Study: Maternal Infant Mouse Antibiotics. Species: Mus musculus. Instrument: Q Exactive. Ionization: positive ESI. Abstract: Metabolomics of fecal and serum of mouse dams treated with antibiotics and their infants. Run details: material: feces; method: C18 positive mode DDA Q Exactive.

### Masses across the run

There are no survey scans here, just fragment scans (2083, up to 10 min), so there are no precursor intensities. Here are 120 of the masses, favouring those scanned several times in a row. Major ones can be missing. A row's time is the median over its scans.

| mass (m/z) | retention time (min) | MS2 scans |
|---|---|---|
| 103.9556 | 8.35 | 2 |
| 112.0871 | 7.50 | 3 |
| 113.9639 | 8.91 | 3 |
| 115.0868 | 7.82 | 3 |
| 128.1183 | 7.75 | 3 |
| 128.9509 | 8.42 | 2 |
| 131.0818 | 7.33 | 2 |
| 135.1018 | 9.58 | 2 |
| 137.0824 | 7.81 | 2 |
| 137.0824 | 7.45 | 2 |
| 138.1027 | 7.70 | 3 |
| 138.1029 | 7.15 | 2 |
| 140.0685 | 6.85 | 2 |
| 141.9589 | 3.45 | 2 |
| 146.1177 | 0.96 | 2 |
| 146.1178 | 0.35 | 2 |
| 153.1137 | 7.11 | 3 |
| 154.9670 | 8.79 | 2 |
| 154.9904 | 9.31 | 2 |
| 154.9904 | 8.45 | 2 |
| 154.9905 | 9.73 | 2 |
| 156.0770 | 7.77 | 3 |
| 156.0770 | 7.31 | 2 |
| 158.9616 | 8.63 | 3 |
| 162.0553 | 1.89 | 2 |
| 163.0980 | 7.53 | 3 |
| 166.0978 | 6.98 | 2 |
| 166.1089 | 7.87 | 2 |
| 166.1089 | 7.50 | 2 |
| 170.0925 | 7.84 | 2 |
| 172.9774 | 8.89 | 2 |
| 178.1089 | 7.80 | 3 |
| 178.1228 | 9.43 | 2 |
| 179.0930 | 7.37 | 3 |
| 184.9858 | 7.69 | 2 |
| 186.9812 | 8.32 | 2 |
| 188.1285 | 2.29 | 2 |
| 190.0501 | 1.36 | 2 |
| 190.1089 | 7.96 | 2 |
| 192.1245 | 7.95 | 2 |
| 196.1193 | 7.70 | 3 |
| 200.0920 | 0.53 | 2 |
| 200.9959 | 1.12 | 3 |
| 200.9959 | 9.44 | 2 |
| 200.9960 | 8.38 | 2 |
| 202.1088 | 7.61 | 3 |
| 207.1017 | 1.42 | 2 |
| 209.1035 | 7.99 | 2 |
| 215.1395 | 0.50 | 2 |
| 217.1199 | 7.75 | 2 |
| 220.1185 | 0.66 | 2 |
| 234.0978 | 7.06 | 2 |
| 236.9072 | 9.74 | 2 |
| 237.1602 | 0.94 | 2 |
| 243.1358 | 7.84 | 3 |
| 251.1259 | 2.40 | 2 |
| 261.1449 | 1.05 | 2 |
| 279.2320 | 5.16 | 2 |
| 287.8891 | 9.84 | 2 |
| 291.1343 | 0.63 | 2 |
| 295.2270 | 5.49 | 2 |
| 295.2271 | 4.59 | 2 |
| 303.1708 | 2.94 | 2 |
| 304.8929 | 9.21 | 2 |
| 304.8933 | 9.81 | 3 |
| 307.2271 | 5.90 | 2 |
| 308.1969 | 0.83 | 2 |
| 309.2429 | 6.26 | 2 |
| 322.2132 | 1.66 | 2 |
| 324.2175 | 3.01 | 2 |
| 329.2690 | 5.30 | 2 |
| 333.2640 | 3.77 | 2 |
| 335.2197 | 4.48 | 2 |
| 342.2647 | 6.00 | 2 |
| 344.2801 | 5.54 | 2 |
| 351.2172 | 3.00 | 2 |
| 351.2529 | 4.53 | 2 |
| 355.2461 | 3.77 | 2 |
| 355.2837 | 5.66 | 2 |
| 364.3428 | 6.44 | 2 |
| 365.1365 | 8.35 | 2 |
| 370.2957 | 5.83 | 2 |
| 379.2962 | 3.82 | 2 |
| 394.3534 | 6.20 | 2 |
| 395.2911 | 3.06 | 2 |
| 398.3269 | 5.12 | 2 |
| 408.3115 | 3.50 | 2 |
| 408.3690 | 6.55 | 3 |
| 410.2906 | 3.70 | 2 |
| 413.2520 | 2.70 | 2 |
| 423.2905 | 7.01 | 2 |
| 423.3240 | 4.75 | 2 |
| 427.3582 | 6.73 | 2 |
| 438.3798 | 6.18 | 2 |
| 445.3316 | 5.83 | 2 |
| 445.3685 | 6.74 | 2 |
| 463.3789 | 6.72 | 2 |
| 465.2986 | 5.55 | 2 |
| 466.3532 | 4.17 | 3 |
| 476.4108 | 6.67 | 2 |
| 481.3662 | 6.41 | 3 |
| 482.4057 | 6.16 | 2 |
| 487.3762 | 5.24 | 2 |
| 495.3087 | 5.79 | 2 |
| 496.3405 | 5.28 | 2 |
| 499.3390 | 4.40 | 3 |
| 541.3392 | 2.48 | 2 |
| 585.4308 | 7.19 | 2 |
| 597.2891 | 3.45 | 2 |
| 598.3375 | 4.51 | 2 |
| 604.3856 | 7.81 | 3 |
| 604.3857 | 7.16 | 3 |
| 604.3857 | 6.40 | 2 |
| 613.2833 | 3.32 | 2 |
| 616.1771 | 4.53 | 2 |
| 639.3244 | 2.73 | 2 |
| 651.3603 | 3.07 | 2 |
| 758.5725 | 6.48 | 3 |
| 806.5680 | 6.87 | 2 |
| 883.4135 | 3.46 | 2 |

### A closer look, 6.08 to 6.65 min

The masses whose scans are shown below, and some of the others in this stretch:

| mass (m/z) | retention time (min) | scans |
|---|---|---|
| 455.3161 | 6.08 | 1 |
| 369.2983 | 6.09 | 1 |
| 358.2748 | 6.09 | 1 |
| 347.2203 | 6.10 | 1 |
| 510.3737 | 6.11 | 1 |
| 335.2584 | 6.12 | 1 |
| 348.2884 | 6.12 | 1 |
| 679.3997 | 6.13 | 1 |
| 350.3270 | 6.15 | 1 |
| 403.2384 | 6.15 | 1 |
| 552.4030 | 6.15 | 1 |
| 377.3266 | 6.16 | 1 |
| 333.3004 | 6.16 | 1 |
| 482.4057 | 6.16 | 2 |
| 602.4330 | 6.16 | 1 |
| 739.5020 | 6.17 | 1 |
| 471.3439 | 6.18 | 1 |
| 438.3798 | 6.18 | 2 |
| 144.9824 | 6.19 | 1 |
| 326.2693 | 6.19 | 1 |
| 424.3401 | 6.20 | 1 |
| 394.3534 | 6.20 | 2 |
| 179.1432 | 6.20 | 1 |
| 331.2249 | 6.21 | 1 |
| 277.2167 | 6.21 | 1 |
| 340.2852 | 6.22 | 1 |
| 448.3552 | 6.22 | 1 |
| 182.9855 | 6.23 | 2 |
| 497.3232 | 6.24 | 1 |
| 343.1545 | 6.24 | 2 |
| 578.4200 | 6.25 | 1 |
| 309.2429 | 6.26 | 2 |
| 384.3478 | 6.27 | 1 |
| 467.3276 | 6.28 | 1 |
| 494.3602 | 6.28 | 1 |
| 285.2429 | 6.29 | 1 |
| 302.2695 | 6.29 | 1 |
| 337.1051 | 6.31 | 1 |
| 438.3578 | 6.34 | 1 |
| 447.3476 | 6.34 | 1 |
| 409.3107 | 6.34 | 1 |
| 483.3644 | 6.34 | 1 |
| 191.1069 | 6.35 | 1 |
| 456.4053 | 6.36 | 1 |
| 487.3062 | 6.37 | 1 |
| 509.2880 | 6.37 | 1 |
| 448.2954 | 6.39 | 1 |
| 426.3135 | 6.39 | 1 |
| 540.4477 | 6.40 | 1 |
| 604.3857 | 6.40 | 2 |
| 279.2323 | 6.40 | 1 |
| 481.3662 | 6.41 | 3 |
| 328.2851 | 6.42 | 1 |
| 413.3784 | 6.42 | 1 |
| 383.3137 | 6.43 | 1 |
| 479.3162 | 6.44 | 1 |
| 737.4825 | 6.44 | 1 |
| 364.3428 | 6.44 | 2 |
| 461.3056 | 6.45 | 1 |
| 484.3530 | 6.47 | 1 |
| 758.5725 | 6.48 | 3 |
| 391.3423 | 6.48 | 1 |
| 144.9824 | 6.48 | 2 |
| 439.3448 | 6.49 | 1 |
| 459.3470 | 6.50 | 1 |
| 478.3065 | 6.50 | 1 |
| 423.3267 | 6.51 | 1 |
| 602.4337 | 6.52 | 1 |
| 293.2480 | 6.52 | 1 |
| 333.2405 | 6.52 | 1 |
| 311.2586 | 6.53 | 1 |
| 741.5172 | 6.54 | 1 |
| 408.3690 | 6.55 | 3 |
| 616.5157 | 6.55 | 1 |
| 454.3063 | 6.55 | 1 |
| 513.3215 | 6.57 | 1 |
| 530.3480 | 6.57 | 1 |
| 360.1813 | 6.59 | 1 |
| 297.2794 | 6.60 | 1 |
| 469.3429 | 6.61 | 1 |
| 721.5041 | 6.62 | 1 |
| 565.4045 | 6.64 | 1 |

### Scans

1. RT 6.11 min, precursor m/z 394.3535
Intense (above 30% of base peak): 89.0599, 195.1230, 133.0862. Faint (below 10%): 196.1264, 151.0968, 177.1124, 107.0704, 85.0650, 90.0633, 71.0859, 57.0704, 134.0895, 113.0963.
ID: Likely formula C21H44O5 ([M+NH4]+, ion C21H48NO5+). (p = 0.98).
Possible structures for C21H44O5 [M+NH4]+ (probability): 2-[2-[2-(2-tridecoxyethoxy)ethoxy]ethoxy]ethanol, CCCCCCCCCCCCCOCCOCCOCCOCCO 0.13 | 2-[2-[2-(2-tridecan-7-yloxyethoxy)ethoxy]ethoxy]ethanol, CCCCCCC(CCCCCC)OCCOCCOCCOCCO 0.06 | CCCCCCCCCCCC(C)OCCOCCOCCOCCO (in silico) 0.04 | something else 0.77
Fragment ions: 85.0650 C5H9O+ | 107.0704 C4H11O3+ | 151.0968 C6H15O4+ | 195.1230 C8H19O5+

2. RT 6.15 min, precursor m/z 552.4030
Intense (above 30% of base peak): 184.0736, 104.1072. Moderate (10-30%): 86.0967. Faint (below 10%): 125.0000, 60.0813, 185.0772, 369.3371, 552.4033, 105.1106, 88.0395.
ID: [M+H]+ of LPC 20:0, C28H58NO7P (rule-based lipid annotation). Branching and the place of the chain on the backbone are not determined.
Fragment ions: 60.0813 C3H10N+ | 86.0967 C5H12N+ | 104.1072 C5H14NO+ | 125.0000 C2H6O4P+ | 184.0736 C5H15NO4P+ | 552.4033 C28H59NO7P+ (precursor)

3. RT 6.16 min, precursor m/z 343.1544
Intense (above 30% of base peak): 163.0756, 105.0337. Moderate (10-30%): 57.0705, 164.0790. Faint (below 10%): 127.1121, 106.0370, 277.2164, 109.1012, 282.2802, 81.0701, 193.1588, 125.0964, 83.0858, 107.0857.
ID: Tentatively Di(propylene glycol) dibenzoate, CC(COCC(C)OC(=O)c1ccccc1)OC(=O)c1ccccc1 (C20H22O5, [M+H]+). (p = 0.59).
Possible structures for C20H22O5 [M+H]+ (probability): Di(propylene glycol) dibenzoate, CC(COCC(C)OC(=O)c1ccccc1)OC(=O)c1ccccc1 0.59 | 2-(2-benzoyloxypropoxy)propyl benzoate, CC(COC(=O)c1ccccc1)OCC(C)OC(=O)c1ccccc1 0.11 | 3-(3-benzoyloxypropoxy)propyl benzoate, O=C(OCCCOCCCOC(=O)c1ccccc1)c1ccccc1 0.10 | 2-(1-benzoyloxypropan-2-yloxy)propyl benzoate, CC(COC(=O)c1ccccc1)OC(C)COC(=O)c1ccccc1 0.09 | something else 0.11
Fragment ions: 57.0705 C4H9+ | 105.0337 C7H5O+ | 127.1121 C8H15O+ | 163.0756 C10H11O2+

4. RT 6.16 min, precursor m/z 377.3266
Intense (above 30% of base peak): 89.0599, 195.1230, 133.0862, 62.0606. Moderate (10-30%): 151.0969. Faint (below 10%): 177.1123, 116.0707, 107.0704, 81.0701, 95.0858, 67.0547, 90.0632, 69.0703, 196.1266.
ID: Elutes with scan 1, and the two masses fit one molecule, C21H44O5, as [M+NH4]+ there and [M+H]+ here. [M+H]+ of C21H44O5; a weak lead is 2-[2-[2-(2-tridecoxyethoxy)ethoxy]ethoxy]ethanol, CCCCCCCCCCCCCOCCOCCOCCOCCO or something close to it. (p = 0.58). Likely class: Organooxygen compounds.
Fragment ions: 67.0547 C5H7+ | 69.0703 C5H9+ | 81.0701 C6H9+ | 95.0858 C7H11+ | 107.0704 C4H11O3+ | 151.0969 C6H15O4+ | 195.1230 C8H19O5+

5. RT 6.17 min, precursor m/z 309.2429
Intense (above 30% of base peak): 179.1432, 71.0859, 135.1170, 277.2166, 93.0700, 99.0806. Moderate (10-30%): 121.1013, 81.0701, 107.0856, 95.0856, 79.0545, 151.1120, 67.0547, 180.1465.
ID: Composition C19H33O3+; not identified further. (p = 1.00). Likely class: Fatty Acyls.
Fragment ions: 67.0547 C5H7+ | 71.0859 C5H11+ | 79.0545 C6H7+ | 81.0701 C6H9+ | 93.0700 C7H9+ | 95.0856 C7H11+ | 99.0806 C6H11O+ | 107.0856 C8H11+ | 135.1170 C10H15+ | 151.1120 C10H15O+ | 179.1432 C12H19O+ | 277.2166 C18H29O2+

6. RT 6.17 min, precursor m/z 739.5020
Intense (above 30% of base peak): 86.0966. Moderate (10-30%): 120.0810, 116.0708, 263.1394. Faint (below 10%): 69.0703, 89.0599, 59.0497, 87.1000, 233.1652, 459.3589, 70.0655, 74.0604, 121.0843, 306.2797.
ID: Likely formula C42H66N4O7 ([M+H]+, ion C42H67N4O7+). (p = 0.91). Likely class: Carboxylic acids and derivatives.
Possible structures for C42H66N4O7 [M+H]+ (probability): CCCCCC=CCC=CCCCCCCCC(=O)NC(C(=O)NC(C(=O)NC(Cc1ccccc1)C(=O)N1CCCC1C(=O)O)C(C)CC)C(C)O (in silico) 0.18 | something else 0.82
Fragment ions: 59.0497 C3H7O+ | 69.0703 C5H9+ | 86.0966 C5H12N+ | 116.0708 C5H10NO2+ | 120.0810 C8H10N+ | 233.1652 C14H21N2O+ | 263.1394 C14H19N2O3+ | 459.3589 C28H47N2O3+

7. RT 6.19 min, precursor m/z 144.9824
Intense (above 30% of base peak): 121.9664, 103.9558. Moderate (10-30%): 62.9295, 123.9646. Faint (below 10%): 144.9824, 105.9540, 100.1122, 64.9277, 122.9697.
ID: Likely inorganic or metal-containing ion. (p = 0.80)

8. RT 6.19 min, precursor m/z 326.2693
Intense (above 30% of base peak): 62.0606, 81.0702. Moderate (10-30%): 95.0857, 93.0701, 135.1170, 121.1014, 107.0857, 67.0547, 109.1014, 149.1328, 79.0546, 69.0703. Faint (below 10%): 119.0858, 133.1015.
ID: Composition C19H36NO3+; not identified further. (p = 0.96).
Fragment ions: 62.0606 C2H8NO+ | 67.0547 C5H7+ | 69.0703 C5H9+ | 79.0546 C6H7+ | 81.0702 C6H9+ | 93.0701 C7H9+ | 95.0857 C7H11+ | 107.0857 C8H11+ | 109.1014 C8H13+ | 119.0858 C9H11+ | 133.1015 C10H13+ | 135.1170 C10H15+ | 149.1328 C11H17+

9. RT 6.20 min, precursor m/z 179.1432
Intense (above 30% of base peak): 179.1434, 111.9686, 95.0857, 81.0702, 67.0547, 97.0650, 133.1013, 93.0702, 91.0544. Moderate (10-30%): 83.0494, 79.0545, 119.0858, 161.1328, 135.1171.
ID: Composition C12H19O+; not identified further. Possibly formed in the source. (p = 0.99).
Fragment ions: 67.0547 C5H7+ | 79.0545 C6H7+ | 81.0702 C6H9+ | 83.0494 C5H7O+ | 91.0544 C7H7+ | 93.0702 C7H9+ | 95.0857 C7H11+ | 97.0650 C6H9O+ | 119.0858 C9H11+ | 133.1013 C10H13+ | 135.1171 C10H15+ | 161.1328 C12H17+ | 179.1434 C12H19O+ (precursor)

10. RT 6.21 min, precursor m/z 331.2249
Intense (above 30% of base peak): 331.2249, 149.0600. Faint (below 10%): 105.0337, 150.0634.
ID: Composition C19H32NaO3+; not identified further. This ion alone may not settle the call. (p = 0.91).
Fragment ions: 105.0337 C7H5O+ | 149.0600 C9H9O2+ | 331.2249 C19H32NaO3+ (precursor)

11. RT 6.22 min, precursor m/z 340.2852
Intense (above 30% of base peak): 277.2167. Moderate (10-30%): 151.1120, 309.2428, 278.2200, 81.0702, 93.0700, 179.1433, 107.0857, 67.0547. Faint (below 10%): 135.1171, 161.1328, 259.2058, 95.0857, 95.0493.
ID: Composition C20H38NO3+; not identified further. (p = 0.99).
Fragment ions: 67.0547 C5H7+ | 81.0702 C6H9+ | 93.0700 C7H9+ | 95.0493 C6H7O+ | 95.0857 C7H11+ | 107.0857 C8H11+ | 135.1171 C10H15+ | 151.1120 C10H15O+ | 161.1328 C12H17+ | 179.1433 C12H19O+ | 259.2058 C18H27O+ | 277.2167 C18H29O2+ | 309.2428 C19H33O3+

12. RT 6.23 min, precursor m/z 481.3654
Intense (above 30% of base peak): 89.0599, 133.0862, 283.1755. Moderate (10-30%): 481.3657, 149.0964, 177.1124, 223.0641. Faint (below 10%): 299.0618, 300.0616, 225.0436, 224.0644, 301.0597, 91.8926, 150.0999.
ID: Likely formula C30H50O3 ([M+Na]+, ion C30H50NaO3+). This ion alone may not settle the call. (p = 0.81).
Fragment ions: 149.0964 C10H13O+ | 481.3657 C30H50NaO3+ (precursor)

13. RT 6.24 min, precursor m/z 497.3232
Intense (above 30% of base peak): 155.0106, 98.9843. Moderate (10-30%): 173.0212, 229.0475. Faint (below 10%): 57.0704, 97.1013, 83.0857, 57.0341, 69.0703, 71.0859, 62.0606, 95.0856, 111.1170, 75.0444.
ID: [M+H]+ of LPG O-18:1, C24H49O8P. (p = 0.94).
Fragment ions: 57.0341 C3H5O+ | 57.0704 C4H9+ | 69.0703 C5H9+ | 71.0859 C5H11+ | 83.0857 C6H11+ | 97.1013 C7H13+ | 98.9843 H4O4P+ | 155.0106 C3H8O5P+ | 173.0212 C3H10O6P+ | 229.0475 C6H14O7P+

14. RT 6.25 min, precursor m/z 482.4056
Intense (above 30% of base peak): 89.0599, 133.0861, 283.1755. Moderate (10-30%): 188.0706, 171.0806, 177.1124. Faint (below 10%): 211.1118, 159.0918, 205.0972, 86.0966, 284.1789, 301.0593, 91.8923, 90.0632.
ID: Likely formula C25H52O7 ([M+NH4]+, ion C25H56NO7+). (p = 0.80).
Possible structures for C25H52O7 [M+NH4]+ (probability): CCCCCCCCCCCCCOCCOCCOCCOCCOCCOCCO 0.13 | CCCCCCCCCCCC(C)OCCOCCOCCOCCOCCOCCO (in silico) 0.07 | something else 0.80
Fragment ions: 283.1755 C12H27O7+

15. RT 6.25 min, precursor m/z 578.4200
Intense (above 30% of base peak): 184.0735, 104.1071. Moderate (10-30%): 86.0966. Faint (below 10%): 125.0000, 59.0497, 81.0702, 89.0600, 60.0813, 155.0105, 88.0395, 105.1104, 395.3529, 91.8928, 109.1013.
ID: [M+H]+ of LPC 22:1, C30H60NO7P (rule-based lipid annotation).
Fragment ions: 59.0497 C3H7O+ | 60.0813 C3H10N+ | 81.0702 C6H9+ | 86.0966 C5H12N+ | 88.0395 C3H6NO2+ | 104.1071 C5H14NO+ | 125.0000 C2H6O4P+ | 155.0105 C3H8O5P+ | 184.0735 C5H15NO4P+ | 395.3529 C25H47O3+

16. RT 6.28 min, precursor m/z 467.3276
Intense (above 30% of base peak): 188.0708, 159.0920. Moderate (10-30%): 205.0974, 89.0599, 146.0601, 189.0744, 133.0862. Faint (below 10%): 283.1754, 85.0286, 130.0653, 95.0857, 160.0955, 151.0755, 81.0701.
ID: Likely formula C29H42N2O3 ([M+H]+, ion C29H43N2O3+). (p = 0.93).
Fragment ions: 81.0701 C6H9+ | 85.0286 C4H5O2+ | 95.0857 C7H11+ | 130.0653 C9H8N+ | 146.0601 C9H8NO+ | 151.0755 C9H11O2+ | 159.0920 C10H11N2+ | 188.0708 C11H10NO2+ | 205.0974 C11H13N2O2+

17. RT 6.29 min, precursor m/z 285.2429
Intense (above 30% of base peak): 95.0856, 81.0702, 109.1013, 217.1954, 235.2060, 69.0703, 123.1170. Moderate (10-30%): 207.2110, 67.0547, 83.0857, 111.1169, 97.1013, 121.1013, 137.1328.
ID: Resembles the [M+H]+ spectrum of Nephrosteranic acid (CCCCCCCCCCCC1OC(=O)C(C)C1C(=O)O, m/z 299.2217); the precursor differs by +H2 -O. 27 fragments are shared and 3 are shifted. Likely C17H32O3, observed as [M+H]+. Treat the relationship as a lead only.
Fragment ions: 67.0547 C5H7+ | 69.0703 C5H9+ | 81.0702 C6H9+ | 83.0857 C6H11+ | 95.0856 C7H11+ | 97.1013 C7H13+ | 109.1013 C8H13+ | 123.1170 C9H15+ | 137.1328 C10H17+ | 207.2110 C15H27+ | 217.1954 C16H25+ | 235.2060 C16H27O+

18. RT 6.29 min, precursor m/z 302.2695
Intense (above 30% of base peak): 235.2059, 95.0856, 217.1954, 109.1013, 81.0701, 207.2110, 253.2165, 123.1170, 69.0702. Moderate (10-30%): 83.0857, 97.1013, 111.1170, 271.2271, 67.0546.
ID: Elutes with scan 17, and together they fit one molecule, C17H32O3, as [M+H]+ there and [M+NH4]+ here. That would make the ion C17H36NO3+.
Fragment ions: 67.0546 C5H7+ | 69.0702 C5H9+ | 81.0701 C6H9+ | 83.0857 C6H11+ | 95.0856 C7H11+ | 97.1013 C7H13+ | 109.1013 C8H13+ | 111.1170 C8H15+ | 123.1170 C9H15+ | 207.2110 C15H27+ | 217.1954 C16H25+ | 235.2059 C16H27O+ | 253.2165 C16H29O2+ | 271.2271 C16H31O3+

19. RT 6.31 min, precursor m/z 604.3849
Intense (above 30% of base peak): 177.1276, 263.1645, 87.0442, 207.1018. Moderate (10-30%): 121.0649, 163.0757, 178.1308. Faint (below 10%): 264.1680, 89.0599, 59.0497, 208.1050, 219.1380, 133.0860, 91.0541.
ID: Likely Cc1cc(CCC(=O)OCCOCCOCCOC(=O)CCc2cc(C)c(O)c(C(C)(C)C)c2)cc(C(C)(C)C)c1O (C34H50O8, [M+NH4]+). (p = 0.85).
Possible structures for C34H50O8 [M+NH4]+ (probability): Cc1cc(CCC(=O)OCCOCCOCCOC(=O)CCc2cc(C)c(O)c(C(C)(C)C)c2)cc(C(C)(C)C)c1O 0.85 | something else 0.15
Fragment ions: 59.0497 C3H7O+ | 87.0442 C4H7O2+ | 121.0649 C8H9O+ | 163.0757 C10H11O2+ | 177.1276 C12H17O+ (*Cc1cc(C)c(O)c(C(C)(C)C)c1) | 207.1018 C12H15O3+ | 219.1380 C14H19O2+ (*C(=O)CCc1cc(C)c(O)c(C(C)(C)C)c1) | 263.1645 C16H23O3+ (*CCOC(=O)CCc1cc(C)c(O)c(C(C)(C)C)c1)

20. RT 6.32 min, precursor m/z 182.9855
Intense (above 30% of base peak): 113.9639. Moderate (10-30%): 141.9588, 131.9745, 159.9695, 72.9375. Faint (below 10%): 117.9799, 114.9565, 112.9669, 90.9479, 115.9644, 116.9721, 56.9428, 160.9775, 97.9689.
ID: Likely inorganic or metal-containing ion. (p = 0.80)

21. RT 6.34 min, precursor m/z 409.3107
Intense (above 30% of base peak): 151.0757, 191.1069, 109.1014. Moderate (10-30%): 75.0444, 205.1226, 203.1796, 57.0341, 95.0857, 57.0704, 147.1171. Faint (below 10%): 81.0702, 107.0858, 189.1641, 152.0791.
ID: Composition C28H41O2+; not identified further. (p = 0.99).
Fragment ions: 57.0341 C3H5O+ | 57.0704 C4H9+ | 75.0444 C3H7O2+ | 81.0702 C6H9+ | 95.0857 C7H11+ | 107.0858 C8H11+ | 109.1014 C8H13+ | 147.1171 C11H15+ | 151.0757 C9H11O2+ | 189.1641 C14H21+ | 191.1069 C12H15O2+ | 203.1796 C15H23+ | 205.1226 C13H17O2+

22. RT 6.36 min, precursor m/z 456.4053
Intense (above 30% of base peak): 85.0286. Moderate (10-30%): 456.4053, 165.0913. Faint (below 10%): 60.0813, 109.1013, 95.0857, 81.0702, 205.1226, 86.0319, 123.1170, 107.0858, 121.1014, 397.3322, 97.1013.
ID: Lipid: CAR 20:0 (C27H53NO4, [M+H]+).
Fragment ions: 60.0813 C3H10N+ | 81.0702 C6H9+ | 85.0286 C4H5O2+ | 95.0857 C7H11+ | 109.1013 C8H13+ | 165.0913 C10H13O2+ | 205.1226 C13H17O2+ | 456.4053 C27H54NO4+ (precursor)

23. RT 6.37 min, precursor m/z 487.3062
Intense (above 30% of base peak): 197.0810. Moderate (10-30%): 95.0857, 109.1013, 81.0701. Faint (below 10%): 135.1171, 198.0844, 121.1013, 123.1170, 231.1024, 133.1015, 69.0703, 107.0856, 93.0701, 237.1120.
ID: Composition C29H43O6+; not identified further. (p = 1.00). Likely class: Prenol lipids.
Fragment ions: 69.0703 C5H9+ | 81.0701 C6H9+ | 93.0701 C7H9+ | 95.0857 C7H11+ | 107.0856 C8H11+ | 109.1013 C8H13+ | 123.1170 C9H15+ | 133.1015 C10H13+ | 135.1171 C10H15+ | 197.0810 C10H13O4+ | 231.1024 C14H15O3+ | 237.1120 C13H17O4+

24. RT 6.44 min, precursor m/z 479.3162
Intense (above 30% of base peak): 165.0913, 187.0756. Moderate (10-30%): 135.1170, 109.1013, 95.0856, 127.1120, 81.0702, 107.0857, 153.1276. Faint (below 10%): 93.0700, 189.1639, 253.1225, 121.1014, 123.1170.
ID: Formula only (level 4): ion C31H43O4+; adduct uncertain.
Fragment ions: 81.0702 C6H9+ | 93.0700 C7H9+ | 95.0856 C7H11+ | 107.0857 C8H11+ | 109.1013 C8H13+ | 123.1170 C9H15+ | 127.1120 C8H15O+ | 135.1170 C10H15+ | 153.1276 C10H17O+ | 165.0913 C10H13O2+ | 187.0756 C12H11O2+ | 189.1639 C14H21+ | 253.1225 C17H17O2+

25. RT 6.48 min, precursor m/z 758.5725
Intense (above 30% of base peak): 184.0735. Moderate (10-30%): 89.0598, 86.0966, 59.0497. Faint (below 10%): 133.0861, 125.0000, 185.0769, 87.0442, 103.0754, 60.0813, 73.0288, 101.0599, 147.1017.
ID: Fragments are those of a phosphatidylcholine. Mass fits PC 34:2, C42H80NO8P, as [M+H]+.
Fragment ions: 59.0497 C3H7O+ | 86.0966 C5H12N+ | 125.0000 C2H6O4P+ | 184.0735 C5H15NO4P+

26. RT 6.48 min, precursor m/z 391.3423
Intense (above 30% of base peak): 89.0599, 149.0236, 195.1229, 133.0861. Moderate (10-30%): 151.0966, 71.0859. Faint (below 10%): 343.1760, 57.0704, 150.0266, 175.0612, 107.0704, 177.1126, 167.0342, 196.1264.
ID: [M+H]+ of C22H46O5; a weak lead is 2-[2-[2-(2-tetradecoxyethoxy)ethoxy]ethoxy]ethanol, CCCCCCCCCCCCCCOCCOCCOCCOCCO or something close to it. (p = 0.63). Likely class: Organooxygen compounds.
Fragment ions: 57.0704 C4H9+ | 71.0859 C5H11+ | 107.0704 C4H11O3+ | 151.0966 C6H15O4+ | 195.1229 C8H19O5+

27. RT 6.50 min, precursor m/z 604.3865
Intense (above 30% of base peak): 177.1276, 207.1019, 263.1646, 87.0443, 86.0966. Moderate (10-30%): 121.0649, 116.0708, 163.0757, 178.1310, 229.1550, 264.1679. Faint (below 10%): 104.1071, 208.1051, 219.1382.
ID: Composition C34H54NO8+; not identified further. (p = 0.98).
Fragment ions: 87.0443 C4H7O2+ | 121.0649 C8H9O+ | 163.0757 C10H11O2+ | 177.1276 C12H17O+ | 207.1019 C12H15O3+ | 219.1382 C14H19O2+ | 263.1646 C16H23O3+

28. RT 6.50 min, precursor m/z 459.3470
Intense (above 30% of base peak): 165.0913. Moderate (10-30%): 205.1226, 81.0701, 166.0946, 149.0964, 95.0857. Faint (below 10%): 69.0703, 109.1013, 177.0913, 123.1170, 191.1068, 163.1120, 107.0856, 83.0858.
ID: Composition C29H47O4+; not identified further. (p = 1.00).
Fragment ions: 69.0703 C5H9+ | 81.0701 C6H9+ | 83.0858 C6H11+ | 95.0857 C7H11+ | 107.0856 C8H11+ | 109.1013 C8H13+ | 123.1170 C9H15+ | 149.0964 C10H13O+ | 163.1120 C11H15O+ | 165.0913 C10H13O2+ | 177.0913 C11H13O2+ | 191.1068 C12H15O2+ | 205.1226 C13H17O2+

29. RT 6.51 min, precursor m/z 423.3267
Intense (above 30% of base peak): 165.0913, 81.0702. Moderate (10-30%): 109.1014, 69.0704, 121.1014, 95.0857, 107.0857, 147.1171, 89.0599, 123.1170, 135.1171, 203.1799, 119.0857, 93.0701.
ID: Composition C29H43O2+; not identified further. (p = 1.00).
Fragment ions: 69.0704 C5H9+ | 81.0702 C6H9+ | 93.0701 C7H9+ | 95.0857 C7H11+ | 107.0857 C8H11+ | 109.1014 C8H13+ | 119.0857 C9H11+ | 123.1170 C9H15+ | 135.1171 C10H15+ | 147.1171 C11H15+ | 165.0913 C10H13O2+ | 203.1799 C15H23+

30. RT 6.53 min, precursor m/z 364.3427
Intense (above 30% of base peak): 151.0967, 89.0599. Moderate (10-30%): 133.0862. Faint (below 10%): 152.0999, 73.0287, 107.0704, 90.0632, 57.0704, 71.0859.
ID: [M+NH4]+ of C20H42O4; a weak lead is 2-[2-(2-tetradecoxyethoxy)ethoxy]ethanol, CCCCCCCCCCCCCCOCCOCCOCCO or something close to it. (p = 0.59). Likely class: Organooxygen compounds.
Fragment ions: 73.0287 C3H5O2+ | 151.0967 C6H15O4+

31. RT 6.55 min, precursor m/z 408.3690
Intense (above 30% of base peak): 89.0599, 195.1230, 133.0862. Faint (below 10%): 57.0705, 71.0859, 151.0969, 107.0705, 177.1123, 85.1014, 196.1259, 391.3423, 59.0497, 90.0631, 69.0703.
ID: Elutes with scan 26, and the two masses fit one molecule, C22H46O5, as [M+H]+ there and [M+NH4]+ here. [M+NH4]+ of C22H46O5; a weak lead is 2-[2-[2-(2-tetradecoxyethoxy)ethoxy]ethoxy]ethanol, CCCCCCCCCCCCCCOCCOCCOCCOCCO or something close to it. (p = 0.62).
Fragment ions: 57.0705 C4H9+ | 59.0497 C3H7O+ | 71.0859 C5H11+ | 85.1014 C6H13+ | 107.0705 C4H11O3+ | 151.0969 C6H15O4+ | 195.1230 C8H19O5+ | 391.3423 C22H47O5+

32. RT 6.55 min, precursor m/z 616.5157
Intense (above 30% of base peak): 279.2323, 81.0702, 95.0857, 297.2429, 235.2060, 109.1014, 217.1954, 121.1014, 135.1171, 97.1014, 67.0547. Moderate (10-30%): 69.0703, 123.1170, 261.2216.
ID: Composition C35H70NO7+; not identified further. (p = 1.00). Likely class: Fatty Acyls.
Fragment ions: 67.0547 C5H7+ | 69.0703 C5H9+ | 81.0702 C6H9+ | 95.0857 C7H11+ | 97.1014 C7H13+ | 109.1014 C8H13+ | 123.1170 C9H15+ | 135.1171 C10H15+ | 217.1954 C16H25+ | 235.2060 C16H27O+ | 261.2216 C18H29O+ | 279.2323 C18H31O2+ | 297.2429 C18H33O3+

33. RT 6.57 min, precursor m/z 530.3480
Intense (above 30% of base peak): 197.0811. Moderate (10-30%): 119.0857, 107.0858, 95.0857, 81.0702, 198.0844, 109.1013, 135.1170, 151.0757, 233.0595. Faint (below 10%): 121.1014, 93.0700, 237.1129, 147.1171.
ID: Ion formula probably C31H48NO6+. (p = 0.70).
Fragment ions: 81.0702 C6H9+ | 93.0700 C7H9+ | 95.0857 C7H11+ | 107.0858 C8H11+ | 109.1013 C8H13+ | 119.0857 C9H11+ | 135.1170 C10H15+ | 147.1171 C11H15+ | 151.0757 C9H11O2+ | 197.0811 C10H13O4+ | 233.0595 C16H9O2+ | 237.1129 C13H17O4+

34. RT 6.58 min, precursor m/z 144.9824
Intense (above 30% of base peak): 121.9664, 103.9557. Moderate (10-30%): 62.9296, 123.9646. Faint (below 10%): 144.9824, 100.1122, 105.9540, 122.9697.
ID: Likely inorganic or metal-containing ion. (p = 0.80)

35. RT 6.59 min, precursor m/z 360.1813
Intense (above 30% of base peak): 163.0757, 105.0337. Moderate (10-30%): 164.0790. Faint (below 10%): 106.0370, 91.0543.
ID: Tentatively Di(propylene glycol) dibenzoate, CC(COCC(C)OC(=O)c1ccccc1)OC(=O)c1ccccc1 (C20H22O5, [M+NH4]+). (p = 0.63).
Possible structures for C20H22O5 [M+NH4]+ (probability): Di(propylene glycol) dibenzoate, CC(COCC(C)OC(=O)c1ccccc1)OC(=O)c1ccccc1 0.63 | 2-(2-benzoyloxypropoxy)propyl benzoate, CC(COC(=O)c1ccccc1)OCC(C)OC(=O)c1ccccc1 0.14 | 2-(1-benzoyloxypropan-2-yloxy)propyl benzoate, CC(COC(=O)c1ccccc1)OC(C)COC(=O)c1ccccc1 0.06 | 3-(3-benzoyloxypropoxy)propyl benzoate, O=C(OCCCOCCCOC(=O)c1ccccc1)c1ccccc1 0.04 | something else 0.13
Fragment ions: 105.0337 C7H5O+ | 163.0757 C10H11O2+

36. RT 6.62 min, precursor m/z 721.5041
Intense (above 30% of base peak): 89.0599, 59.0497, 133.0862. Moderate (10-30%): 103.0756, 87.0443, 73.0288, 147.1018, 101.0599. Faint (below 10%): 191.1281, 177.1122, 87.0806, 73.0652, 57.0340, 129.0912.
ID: Small ions: 147.1018 C7H15O3+, 133.0862 C6H13O3+, 103.0756 C5H11O2+, 101.0599 C5H9O2+, 89.0599 C4H9O2+, 87.0806 C5H11O+, 87.0443 C4H7O2+, 73.0652 C4H9O+, 73.0288 C3H5O2+, 59.0497 C3H7O+, 57.0340 C3H5O+. Possible markers: 133.0862 (polyethylene glycol unit), 89.0599 (polyethylene glycol unit). Tentative formulas, best first: C38H74O10P+, score 0.17.

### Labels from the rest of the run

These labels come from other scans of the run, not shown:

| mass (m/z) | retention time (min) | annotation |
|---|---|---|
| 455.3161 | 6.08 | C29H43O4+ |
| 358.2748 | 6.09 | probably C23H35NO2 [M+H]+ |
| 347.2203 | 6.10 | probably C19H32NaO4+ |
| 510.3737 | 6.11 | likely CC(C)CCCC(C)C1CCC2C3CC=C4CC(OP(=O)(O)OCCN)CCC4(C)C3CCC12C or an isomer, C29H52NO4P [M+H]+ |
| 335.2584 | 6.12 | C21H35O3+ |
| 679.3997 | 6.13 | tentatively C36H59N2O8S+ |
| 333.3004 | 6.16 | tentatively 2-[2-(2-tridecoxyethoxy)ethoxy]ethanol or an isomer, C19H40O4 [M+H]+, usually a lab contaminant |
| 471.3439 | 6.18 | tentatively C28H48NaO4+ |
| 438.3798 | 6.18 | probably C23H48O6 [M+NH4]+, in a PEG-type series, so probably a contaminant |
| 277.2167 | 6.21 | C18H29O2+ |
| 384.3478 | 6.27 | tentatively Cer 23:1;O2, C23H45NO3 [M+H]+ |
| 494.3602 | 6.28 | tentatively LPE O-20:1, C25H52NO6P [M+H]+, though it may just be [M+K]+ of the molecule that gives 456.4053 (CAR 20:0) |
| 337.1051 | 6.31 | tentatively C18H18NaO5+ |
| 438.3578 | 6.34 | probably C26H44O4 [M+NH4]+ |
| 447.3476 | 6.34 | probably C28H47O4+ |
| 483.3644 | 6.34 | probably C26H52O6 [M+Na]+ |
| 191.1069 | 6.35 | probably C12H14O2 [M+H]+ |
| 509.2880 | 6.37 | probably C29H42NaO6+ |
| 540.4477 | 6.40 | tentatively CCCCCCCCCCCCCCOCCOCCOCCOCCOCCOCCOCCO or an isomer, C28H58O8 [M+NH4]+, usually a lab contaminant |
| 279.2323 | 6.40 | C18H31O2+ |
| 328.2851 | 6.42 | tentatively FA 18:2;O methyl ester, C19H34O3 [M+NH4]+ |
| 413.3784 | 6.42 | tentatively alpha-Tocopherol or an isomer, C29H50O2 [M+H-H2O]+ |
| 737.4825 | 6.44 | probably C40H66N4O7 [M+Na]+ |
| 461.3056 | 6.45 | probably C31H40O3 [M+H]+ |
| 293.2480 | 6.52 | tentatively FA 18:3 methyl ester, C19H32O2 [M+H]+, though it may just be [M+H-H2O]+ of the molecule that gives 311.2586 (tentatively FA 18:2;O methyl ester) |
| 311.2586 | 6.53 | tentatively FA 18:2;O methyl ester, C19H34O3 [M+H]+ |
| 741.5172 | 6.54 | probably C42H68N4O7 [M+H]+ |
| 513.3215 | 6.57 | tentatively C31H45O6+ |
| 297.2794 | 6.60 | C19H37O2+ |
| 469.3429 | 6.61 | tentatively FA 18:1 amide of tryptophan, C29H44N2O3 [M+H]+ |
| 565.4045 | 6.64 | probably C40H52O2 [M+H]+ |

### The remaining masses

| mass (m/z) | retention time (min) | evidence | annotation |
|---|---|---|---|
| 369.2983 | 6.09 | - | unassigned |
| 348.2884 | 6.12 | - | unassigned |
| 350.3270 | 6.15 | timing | probably [M+NH4]+ of the molecule that gives 333.3004 (tentatively 2-[2-(2-tridecoxyethoxy)ethoxy]ethanol or an isomer), usually a lab contaminant |
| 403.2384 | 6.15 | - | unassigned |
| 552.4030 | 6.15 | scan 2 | LPC 20:0, C28H58NO7P [M+H]+ |
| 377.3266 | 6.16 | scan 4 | tentatively 2-[2-[2-(2-tridecoxyethoxy)ethoxy]ethoxy]ethanol or an isomer, C21H44O5 [M+H]+, usually a lab contaminant |
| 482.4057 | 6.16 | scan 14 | probably C25H52O7 [M+NH4]+, in a PEG-type series, so probably a contaminant |
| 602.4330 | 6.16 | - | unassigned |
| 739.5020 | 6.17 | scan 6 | probably C42H66N4O7 [M+H]+ |
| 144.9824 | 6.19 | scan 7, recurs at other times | probably an inorganic or metal-containing ion (perhaps background, or a peak's tail) |
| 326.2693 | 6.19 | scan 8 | C19H36NO3+ |
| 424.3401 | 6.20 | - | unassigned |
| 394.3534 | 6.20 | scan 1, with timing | probably [M+NH4]+ of the molecule that gives 377.3266 (C21H44O5), usually a lab contaminant |
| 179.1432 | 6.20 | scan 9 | C12H19O+ |
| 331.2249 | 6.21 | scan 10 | probably C19H32NaO3+ |
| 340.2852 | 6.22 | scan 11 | C20H38NO3+ |
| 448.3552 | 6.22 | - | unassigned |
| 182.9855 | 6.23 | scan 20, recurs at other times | probably an inorganic or metal-containing ion (perhaps background, or a peak's tail) |
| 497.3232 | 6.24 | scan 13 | LPG O-18:1, C24H49O8P [M+H]+ |
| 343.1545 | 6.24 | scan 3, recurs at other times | tentatively Di(propylene glycol) dibenzoate, C20H22O5 [M+H]+, usually a lab contaminant (perhaps background, or a peak's tail) |
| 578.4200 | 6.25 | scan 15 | LPC 22:1, C30H60NO7P [M+H]+ |
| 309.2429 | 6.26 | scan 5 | C19H33O3+ |
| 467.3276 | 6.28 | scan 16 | probably C29H42N2O3 [M+H]+ |
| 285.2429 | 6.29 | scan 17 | probably C17H32O3 [M+H]+ |
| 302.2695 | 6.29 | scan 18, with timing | probably [M+NH4]+ of the molecule that gives 285.2429 (C17H32O3) |
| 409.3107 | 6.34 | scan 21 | C28H41O2+ |
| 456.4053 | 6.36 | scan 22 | CAR 20:0, C27H53NO4 [M+H]+ |
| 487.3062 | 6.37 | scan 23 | C29H43O6+ |
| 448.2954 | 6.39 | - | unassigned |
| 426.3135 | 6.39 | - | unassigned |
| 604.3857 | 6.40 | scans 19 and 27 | likely Cc1cc(CCC(=O)OCCOCCOCCOC(=O)CCc2cc(C)c(O)c(C(C)(C)C)c2)cc(C(C)(C)C)c1O, C34H50O8 [M+NH4]+, usually a lab contaminant |
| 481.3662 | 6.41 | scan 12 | probably C30H50O3 [M+Na]+ |
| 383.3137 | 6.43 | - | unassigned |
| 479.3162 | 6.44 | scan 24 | C31H43O4+ |
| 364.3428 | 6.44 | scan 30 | tentatively 2-[2-(2-tetradecoxyethoxy)ethoxy]ethanol or an isomer, C20H42O4 [M+NH4]+, usually a lab contaminant |
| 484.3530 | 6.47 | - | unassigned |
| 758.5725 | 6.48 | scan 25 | PC 34:2, C42H80NO8P [M+H]+ |
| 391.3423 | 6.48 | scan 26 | tentatively 2-[2-[2-(2-tetradecoxyethoxy)ethoxy]ethoxy]ethanol or an isomer, C22H46O5 [M+H]+, usually a lab contaminant |
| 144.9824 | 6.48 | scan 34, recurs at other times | probably an inorganic or metal-containing ion (perhaps background, or a peak's tail) |
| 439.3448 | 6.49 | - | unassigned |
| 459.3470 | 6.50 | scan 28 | C29H47O4+ |
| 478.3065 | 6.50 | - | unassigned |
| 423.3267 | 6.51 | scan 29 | C29H43O2+ |
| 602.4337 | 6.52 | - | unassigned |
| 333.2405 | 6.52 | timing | probably [M+Na]+ of the molecule that gives 311.2586 (tentatively FA 18:2;O methyl ester) |
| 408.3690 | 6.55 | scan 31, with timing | probably [M+NH4]+ of the molecule that gives 391.3423 (C22H46O5), usually a lab contaminant |
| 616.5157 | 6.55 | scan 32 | C35H70NO7+ |
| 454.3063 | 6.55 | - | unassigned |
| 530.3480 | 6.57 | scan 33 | tentatively C31H48NO6+ |
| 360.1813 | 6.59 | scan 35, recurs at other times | tentatively Di(propylene glycol) dibenzoate, C20H22O5 [M+NH4]+, usually a lab contaminant (perhaps background, or a peak's tail) |
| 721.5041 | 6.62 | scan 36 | unassigned |

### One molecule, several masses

- At 6.16 min, 2 masses probably come from one molecule, tentatively 2-[2-[2-(2-tridecoxyethoxy)ethoxy]ethoxy]ethanol or an isomer (C21H44O5), usually a lab contaminant: 377.3266 [M+H]+ and 394.3534 [M+NH4]+.
- At 6.16 min, 2 masses probably come from one molecule, tentatively 2-[2-(2-tridecoxyethoxy)ethoxy]ethanol or an isomer (C19H40O4), usually a lab contaminant: 333.3004 [M+H]+ and 350.3270 [M+NH4]+.
- At 6.29 min, 2 masses probably come from one molecule, C17H32O3: 285.2429 [M+H]+ and 302.2695 [M+NH4]+.
- At 6.48 min, 2 masses probably come from one molecule, tentatively 2-[2-[2-(2-tetradecoxyethoxy)ethoxy]ethoxy]ethanol or an isomer (C22H46O5), usually a lab contaminant: 391.3423 [M+H]+ and 408.3690 [M+NH4]+.
- At 6.53 min, 2 masses probably come from one molecule, tentatively FA 18:2;O methyl ester (C19H34O3): 311.2586 [M+H]+ and 333.2405 [M+Na]+.